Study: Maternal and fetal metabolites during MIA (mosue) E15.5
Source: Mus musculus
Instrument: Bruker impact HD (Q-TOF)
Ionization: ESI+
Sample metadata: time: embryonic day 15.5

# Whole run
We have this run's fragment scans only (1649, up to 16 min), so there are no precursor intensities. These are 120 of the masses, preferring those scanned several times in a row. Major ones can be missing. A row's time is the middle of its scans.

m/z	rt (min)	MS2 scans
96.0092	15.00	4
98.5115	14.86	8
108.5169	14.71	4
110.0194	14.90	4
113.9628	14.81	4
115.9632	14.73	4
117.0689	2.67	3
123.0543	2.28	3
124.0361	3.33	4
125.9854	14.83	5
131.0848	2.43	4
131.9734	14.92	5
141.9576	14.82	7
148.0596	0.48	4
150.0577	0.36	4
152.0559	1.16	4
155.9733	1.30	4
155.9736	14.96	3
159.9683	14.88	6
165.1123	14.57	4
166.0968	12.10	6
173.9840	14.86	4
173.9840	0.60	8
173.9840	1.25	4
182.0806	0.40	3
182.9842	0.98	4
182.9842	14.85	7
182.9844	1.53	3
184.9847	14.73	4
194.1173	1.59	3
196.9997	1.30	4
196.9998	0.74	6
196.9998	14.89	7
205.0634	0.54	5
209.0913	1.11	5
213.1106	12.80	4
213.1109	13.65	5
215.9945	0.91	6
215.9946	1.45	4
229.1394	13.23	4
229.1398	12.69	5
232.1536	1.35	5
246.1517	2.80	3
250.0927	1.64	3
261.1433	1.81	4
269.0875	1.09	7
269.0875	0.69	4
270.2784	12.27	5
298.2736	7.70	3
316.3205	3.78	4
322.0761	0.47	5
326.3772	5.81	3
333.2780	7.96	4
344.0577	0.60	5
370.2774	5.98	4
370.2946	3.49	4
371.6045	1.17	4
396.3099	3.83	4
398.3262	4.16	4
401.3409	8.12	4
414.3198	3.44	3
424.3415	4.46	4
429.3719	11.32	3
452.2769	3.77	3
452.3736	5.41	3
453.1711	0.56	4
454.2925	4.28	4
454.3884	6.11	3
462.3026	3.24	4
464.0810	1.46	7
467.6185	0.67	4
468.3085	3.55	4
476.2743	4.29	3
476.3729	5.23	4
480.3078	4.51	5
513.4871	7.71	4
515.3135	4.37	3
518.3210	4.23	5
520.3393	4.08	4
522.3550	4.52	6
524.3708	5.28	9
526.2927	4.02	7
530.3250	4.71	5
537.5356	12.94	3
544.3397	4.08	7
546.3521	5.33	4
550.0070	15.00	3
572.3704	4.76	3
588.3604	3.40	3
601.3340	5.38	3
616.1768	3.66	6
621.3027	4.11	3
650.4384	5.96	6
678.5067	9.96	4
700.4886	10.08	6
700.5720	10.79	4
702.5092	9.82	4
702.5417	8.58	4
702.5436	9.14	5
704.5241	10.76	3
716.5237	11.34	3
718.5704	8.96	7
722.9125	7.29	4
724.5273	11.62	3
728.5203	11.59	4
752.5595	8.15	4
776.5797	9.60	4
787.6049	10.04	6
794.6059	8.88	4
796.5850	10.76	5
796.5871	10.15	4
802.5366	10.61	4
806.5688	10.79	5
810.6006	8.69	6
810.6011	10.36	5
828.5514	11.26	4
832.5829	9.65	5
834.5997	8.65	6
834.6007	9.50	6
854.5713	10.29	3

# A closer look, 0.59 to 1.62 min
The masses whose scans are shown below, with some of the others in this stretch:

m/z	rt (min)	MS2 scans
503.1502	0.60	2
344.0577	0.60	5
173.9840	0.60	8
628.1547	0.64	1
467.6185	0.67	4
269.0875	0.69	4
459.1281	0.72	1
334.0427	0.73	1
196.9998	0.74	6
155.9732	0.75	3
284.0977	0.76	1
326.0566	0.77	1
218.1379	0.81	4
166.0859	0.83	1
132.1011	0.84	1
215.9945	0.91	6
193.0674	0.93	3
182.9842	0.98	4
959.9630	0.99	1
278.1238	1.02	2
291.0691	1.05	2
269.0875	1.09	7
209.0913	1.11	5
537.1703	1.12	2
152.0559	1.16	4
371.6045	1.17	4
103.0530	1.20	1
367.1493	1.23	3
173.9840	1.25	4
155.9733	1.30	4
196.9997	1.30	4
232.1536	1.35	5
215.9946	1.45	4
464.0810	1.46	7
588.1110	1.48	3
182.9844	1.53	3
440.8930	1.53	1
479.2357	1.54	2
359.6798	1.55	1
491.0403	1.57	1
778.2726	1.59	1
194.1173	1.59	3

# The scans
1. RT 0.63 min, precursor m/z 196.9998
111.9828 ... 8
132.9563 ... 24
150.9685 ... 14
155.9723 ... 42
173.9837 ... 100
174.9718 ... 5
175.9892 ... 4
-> Likely inorganic or metal-containing ion. Estimated probability 0.80.

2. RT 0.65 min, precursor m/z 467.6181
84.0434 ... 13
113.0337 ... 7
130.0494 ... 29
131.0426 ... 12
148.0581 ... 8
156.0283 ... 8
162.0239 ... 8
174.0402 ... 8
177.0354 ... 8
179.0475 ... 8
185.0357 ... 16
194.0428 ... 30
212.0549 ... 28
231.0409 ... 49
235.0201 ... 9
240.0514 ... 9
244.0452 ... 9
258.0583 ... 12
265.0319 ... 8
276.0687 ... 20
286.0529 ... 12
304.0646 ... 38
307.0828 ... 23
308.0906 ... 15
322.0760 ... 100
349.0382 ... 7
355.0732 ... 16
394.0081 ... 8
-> Small ions: 130.0494 C5H8NO3+, 113.0337 C4H5N2O2+, 84.0434 C4H6NO+.

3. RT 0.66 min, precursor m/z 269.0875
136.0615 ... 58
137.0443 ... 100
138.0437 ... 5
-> [M+H]+ of C10H12N4O5, probably Inosine, O=c1nc[nH]c2c1ncn2C1OC(CO)C(O)C1O. Estimated probability 0.89. Class: Purine nucleosides.
Chance of each structure for C10H12N4O5 [M+H]+: Inosine, O=c1nc[nH]c2c1ncn2C1OC(CO)C(O)C1O 89% | none of these 11%
Assigned peaks: 136.0615 C7H8N2O+•

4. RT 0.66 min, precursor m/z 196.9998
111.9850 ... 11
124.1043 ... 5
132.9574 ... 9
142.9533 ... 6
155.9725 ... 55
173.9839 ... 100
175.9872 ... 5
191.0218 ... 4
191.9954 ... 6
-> Likely inorganic or metal-containing ion. Estimated probability 0.80.

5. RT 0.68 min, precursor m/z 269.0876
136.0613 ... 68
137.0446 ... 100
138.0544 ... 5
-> [M+H]+ of C10H12N4O5, probably Inosine, O=c1nc[nH]c2c1ncn2C1OC(CO)C(O)C1O. Estimated probability 0.89. Class: Purine nucleosides.
Chance of each structure for C10H12N4O5 [M+H]+: Inosine, O=c1nc[nH]c2c1ncn2C1OC(CO)C(O)C1O 89% | none of these 11%
Assigned peaks: 137.0446 C5H5N4O+ | 138.0544 C7H8NO2+

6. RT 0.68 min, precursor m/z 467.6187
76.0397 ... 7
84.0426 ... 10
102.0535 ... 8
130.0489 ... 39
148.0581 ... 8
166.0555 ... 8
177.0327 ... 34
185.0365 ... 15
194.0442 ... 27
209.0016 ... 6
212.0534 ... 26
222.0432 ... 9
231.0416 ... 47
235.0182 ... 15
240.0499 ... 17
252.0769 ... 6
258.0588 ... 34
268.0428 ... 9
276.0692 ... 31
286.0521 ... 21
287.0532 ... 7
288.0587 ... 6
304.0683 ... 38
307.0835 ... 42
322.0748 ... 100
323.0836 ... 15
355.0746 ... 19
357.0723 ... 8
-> Small ions: 130.0489 C5H8NO3+, 102.0535 C4H8NO2+, 76.0397 C2H6NO2+.

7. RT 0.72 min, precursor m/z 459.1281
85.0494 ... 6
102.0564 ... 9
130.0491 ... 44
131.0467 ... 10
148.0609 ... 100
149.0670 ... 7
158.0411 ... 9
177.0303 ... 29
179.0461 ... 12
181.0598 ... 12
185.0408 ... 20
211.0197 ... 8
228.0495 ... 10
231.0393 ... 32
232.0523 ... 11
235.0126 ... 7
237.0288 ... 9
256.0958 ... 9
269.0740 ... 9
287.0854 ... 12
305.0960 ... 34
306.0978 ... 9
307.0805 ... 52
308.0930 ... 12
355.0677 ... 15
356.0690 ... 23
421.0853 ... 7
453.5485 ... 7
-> Likely metal adduct ion. Estimated probability 0.52.

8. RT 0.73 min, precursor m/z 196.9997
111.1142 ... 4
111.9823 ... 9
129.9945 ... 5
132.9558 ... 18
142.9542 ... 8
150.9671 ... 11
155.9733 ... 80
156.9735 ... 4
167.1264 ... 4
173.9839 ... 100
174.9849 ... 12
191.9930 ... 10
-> Likely inorganic or metal-containing ion. Estimated probability 0.80.

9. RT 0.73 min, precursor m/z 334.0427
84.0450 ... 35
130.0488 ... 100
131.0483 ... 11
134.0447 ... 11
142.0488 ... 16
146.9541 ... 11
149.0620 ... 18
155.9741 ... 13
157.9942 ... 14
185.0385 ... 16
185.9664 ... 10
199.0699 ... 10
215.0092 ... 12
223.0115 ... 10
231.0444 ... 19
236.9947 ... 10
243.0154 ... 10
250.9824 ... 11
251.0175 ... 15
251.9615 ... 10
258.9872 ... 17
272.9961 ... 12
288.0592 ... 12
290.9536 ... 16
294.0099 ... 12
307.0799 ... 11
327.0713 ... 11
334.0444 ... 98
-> Small ions: 142.0488 C6H8NO3+, 130.0488 C5H8NO3+.

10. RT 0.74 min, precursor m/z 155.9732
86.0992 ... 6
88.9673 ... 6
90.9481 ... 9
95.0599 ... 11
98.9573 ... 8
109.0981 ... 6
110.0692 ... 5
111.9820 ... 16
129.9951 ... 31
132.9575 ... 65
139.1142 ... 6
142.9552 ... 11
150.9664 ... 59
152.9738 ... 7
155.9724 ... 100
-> Likely inorganic or metal-containing ion. Estimated probability 0.80.

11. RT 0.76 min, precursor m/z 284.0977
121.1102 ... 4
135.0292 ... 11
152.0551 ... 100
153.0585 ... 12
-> Ion C10H14N5O5+, likely [M+H]+ of C10H13N5O5; structure open. A better scan would help confirm this. Estimated probability 0.71.
Assigned peaks: 135.0292 C5H3N4O+

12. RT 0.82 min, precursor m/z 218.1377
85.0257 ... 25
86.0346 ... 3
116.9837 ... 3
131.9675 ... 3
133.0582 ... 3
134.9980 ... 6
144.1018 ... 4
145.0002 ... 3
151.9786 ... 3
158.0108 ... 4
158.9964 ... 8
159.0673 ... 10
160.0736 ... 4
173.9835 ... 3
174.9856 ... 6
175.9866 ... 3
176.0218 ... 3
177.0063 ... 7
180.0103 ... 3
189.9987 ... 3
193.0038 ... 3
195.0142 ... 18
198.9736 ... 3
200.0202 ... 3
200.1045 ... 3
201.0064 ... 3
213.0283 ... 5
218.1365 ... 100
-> Ion formula probably C10H20NO4+.

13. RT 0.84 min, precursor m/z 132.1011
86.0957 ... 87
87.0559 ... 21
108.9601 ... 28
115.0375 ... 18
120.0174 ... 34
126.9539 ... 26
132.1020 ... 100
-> Ion C6H14NO2+, likely [M+H]+ of C6H13NO2; structure open.

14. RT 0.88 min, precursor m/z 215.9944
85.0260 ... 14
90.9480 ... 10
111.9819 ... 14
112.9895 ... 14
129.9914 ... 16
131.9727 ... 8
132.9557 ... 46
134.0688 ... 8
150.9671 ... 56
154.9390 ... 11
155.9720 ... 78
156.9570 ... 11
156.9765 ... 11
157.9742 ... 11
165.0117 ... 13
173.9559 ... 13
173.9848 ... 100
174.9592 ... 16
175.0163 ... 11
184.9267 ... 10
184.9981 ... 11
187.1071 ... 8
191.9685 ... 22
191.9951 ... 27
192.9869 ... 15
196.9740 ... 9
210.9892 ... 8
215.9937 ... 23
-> Likely inorganic or metal-containing ion. A better scan would help confirm this. Estimated probability 0.78.

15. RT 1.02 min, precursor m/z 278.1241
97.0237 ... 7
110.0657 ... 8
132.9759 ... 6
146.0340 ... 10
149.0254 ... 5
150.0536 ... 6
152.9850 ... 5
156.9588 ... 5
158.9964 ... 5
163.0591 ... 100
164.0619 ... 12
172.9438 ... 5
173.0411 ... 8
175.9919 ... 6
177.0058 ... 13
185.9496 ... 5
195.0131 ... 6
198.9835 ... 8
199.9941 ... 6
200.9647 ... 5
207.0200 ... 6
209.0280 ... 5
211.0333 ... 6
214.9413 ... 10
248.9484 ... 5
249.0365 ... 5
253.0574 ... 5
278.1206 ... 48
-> Composition C12H16N5O3+; not identified further. Much of the strong signal is not assigned to this ion.

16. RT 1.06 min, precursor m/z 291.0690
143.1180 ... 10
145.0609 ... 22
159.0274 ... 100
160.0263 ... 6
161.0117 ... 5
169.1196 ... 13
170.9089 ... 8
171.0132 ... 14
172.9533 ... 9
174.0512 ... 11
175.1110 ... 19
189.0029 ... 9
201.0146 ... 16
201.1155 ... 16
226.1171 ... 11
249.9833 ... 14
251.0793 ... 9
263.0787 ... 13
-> Losses from the precursor: C5H8O4 to 159.0274.

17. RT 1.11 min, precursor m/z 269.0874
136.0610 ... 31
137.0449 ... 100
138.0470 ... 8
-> [M+H]+ of C10H12N4O5: Inosine, O=c1nc[nH]c2c1ncn2C1OC(CO)C(O)C1O. Estimated probability 0.91. Class: Purine nucleosides.
Chance of each structure for C10H12N4O5 [M+H]+: Inosine, O=c1nc[nH]c2c1ncn2C1OC(CO)C(O)C1O 91% | none of these 9%
Assigned peaks: 137.0449 C5H5N4O+

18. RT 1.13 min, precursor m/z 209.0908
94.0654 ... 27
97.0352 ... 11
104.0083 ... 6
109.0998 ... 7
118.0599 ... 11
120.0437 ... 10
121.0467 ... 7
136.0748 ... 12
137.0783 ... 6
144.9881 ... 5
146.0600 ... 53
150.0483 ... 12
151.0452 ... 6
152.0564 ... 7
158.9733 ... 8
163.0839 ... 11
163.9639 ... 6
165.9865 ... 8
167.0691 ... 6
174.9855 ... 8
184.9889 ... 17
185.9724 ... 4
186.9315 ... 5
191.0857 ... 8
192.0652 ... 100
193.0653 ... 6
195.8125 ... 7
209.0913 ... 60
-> Ion C10H13N2O3+, likely [M+H]+ of C10H12N2O3; structure open. Estimated probability 0.77.
Chance of each structure for C10H12N2O3 [M+H]+: Kynurenine, Nc1ccccc1C(=O)CC(N)C(=O)O 36% | none of these 64%
Assigned peaks: 94.0654 C6H8N+ | 109.0998 C8H13+ (C2N2O3 lost) | 120.0437 C7H6NO+ (C3H7NO2 lost) | 136.0748 C8H10NO+ (C2H3NO2 lost) | 146.0600 C9H8NO+ (CH5NO2 lost) | 167.0691 C9H11O3+ (CH2N2 lost) | 192.0652 C10H10NO3+ (NH3 lost) | 209.0913 C10H13N2O3+ (precursor)

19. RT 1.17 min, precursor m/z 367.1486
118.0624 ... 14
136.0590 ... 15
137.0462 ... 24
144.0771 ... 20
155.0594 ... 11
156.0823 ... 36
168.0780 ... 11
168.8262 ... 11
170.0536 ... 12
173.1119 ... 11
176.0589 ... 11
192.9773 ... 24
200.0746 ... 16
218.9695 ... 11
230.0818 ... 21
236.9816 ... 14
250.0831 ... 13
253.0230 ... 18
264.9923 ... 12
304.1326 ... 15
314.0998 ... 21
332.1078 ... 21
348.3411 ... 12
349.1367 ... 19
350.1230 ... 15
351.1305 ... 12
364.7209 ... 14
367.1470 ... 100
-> Ion formula probably C17H23N2O7+. A better scan would help confirm this.

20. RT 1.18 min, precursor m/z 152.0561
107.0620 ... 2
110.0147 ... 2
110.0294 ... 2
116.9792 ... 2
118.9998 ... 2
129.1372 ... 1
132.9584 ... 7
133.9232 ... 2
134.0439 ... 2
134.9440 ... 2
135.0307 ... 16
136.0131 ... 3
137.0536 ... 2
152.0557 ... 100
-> Composition C5H6N5O+; not identified further.

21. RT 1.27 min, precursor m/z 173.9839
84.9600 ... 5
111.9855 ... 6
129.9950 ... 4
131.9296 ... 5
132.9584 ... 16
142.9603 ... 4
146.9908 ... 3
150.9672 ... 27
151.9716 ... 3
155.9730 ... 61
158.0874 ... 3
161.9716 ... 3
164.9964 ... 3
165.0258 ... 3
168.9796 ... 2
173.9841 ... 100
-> Likely inorganic or metal-containing ion. Estimated probability 0.80.

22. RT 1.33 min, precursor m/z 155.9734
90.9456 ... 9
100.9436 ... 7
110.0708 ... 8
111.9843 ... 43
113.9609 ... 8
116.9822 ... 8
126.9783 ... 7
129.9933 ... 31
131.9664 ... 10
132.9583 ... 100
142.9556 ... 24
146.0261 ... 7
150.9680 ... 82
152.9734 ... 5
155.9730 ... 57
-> Likely inorganic or metal-containing ion. Estimated probability 0.80.

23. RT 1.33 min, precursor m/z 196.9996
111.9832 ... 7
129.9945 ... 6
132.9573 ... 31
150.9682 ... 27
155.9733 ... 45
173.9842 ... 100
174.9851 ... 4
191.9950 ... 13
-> Likely inorganic or metal-containing ion. Estimated probability 0.80.

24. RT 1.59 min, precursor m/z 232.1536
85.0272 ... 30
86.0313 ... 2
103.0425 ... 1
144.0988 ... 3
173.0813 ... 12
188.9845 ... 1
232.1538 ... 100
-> Composition C11H22NO4+; not identified further. Estimated probability 1.00. Class: Fatty Acyls.
Assigned peaks: 85.0272 C4H5O2+ | 232.1538 C11H22NO4+ (precursor)

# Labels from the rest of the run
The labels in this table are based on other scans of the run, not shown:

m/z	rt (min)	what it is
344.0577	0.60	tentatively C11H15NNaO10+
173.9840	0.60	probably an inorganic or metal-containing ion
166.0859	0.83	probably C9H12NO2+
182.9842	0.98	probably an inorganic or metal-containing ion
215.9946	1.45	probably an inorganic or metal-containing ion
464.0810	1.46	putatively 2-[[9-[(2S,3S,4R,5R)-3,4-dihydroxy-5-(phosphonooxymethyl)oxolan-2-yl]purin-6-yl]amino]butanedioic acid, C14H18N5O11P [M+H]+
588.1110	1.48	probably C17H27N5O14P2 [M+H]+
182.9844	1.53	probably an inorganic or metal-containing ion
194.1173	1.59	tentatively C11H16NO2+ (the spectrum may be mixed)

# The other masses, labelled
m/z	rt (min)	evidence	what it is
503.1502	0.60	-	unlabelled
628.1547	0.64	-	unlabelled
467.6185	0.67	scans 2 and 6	unlabelled
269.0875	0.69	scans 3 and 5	likely Inosine, C10H12N4O5 [M+H]+
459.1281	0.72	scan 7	probably a metal adduct ion
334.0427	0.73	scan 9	unlabelled
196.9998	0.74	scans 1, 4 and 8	probably an inorganic or metal-containing ion
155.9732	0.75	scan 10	probably an inorganic or metal-containing ion
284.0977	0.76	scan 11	probably C10H13N5O5 [M+H]+
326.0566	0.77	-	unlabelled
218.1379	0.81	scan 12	tentatively C10H20NO4+
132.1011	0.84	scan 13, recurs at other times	probably C6H13NO2 [M+H]+ (perhaps background, or a peak's tail)
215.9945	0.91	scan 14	probably an inorganic or metal-containing ion
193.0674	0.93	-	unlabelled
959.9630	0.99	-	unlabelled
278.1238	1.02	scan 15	probably C12H16N5O3+ (the spectrum may be mixed)
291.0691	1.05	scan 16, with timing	probably [M+Na]+ of the molecule that gives 269.0875 (Inosine)
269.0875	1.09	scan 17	Inosine, C10H12N4O5 [M+H]+
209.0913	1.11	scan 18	probably C10H12N2O3 [M+H]+
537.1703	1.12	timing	probably [2M+H]+ of the molecule that gives 269.0875 (Inosine)
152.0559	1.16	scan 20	probably C5H6N5O+
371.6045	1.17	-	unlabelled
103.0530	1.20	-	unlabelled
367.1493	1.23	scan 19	tentatively C17H23N2O7+
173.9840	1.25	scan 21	probably an inorganic or metal-containing ion
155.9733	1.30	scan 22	probably an inorganic or metal-containing ion
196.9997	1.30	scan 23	probably an inorganic or metal-containing ion
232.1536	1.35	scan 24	C11H22NO4+
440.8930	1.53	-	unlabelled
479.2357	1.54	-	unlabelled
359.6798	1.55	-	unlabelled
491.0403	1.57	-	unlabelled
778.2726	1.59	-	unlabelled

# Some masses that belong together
- At 1.09 min, 3 masses probably come from one molecule, Inosine (C10H12N4O5): 269.0875 [M+H]+, 291.0691 [M+Na]+ and 537.1703 [2M+H]+.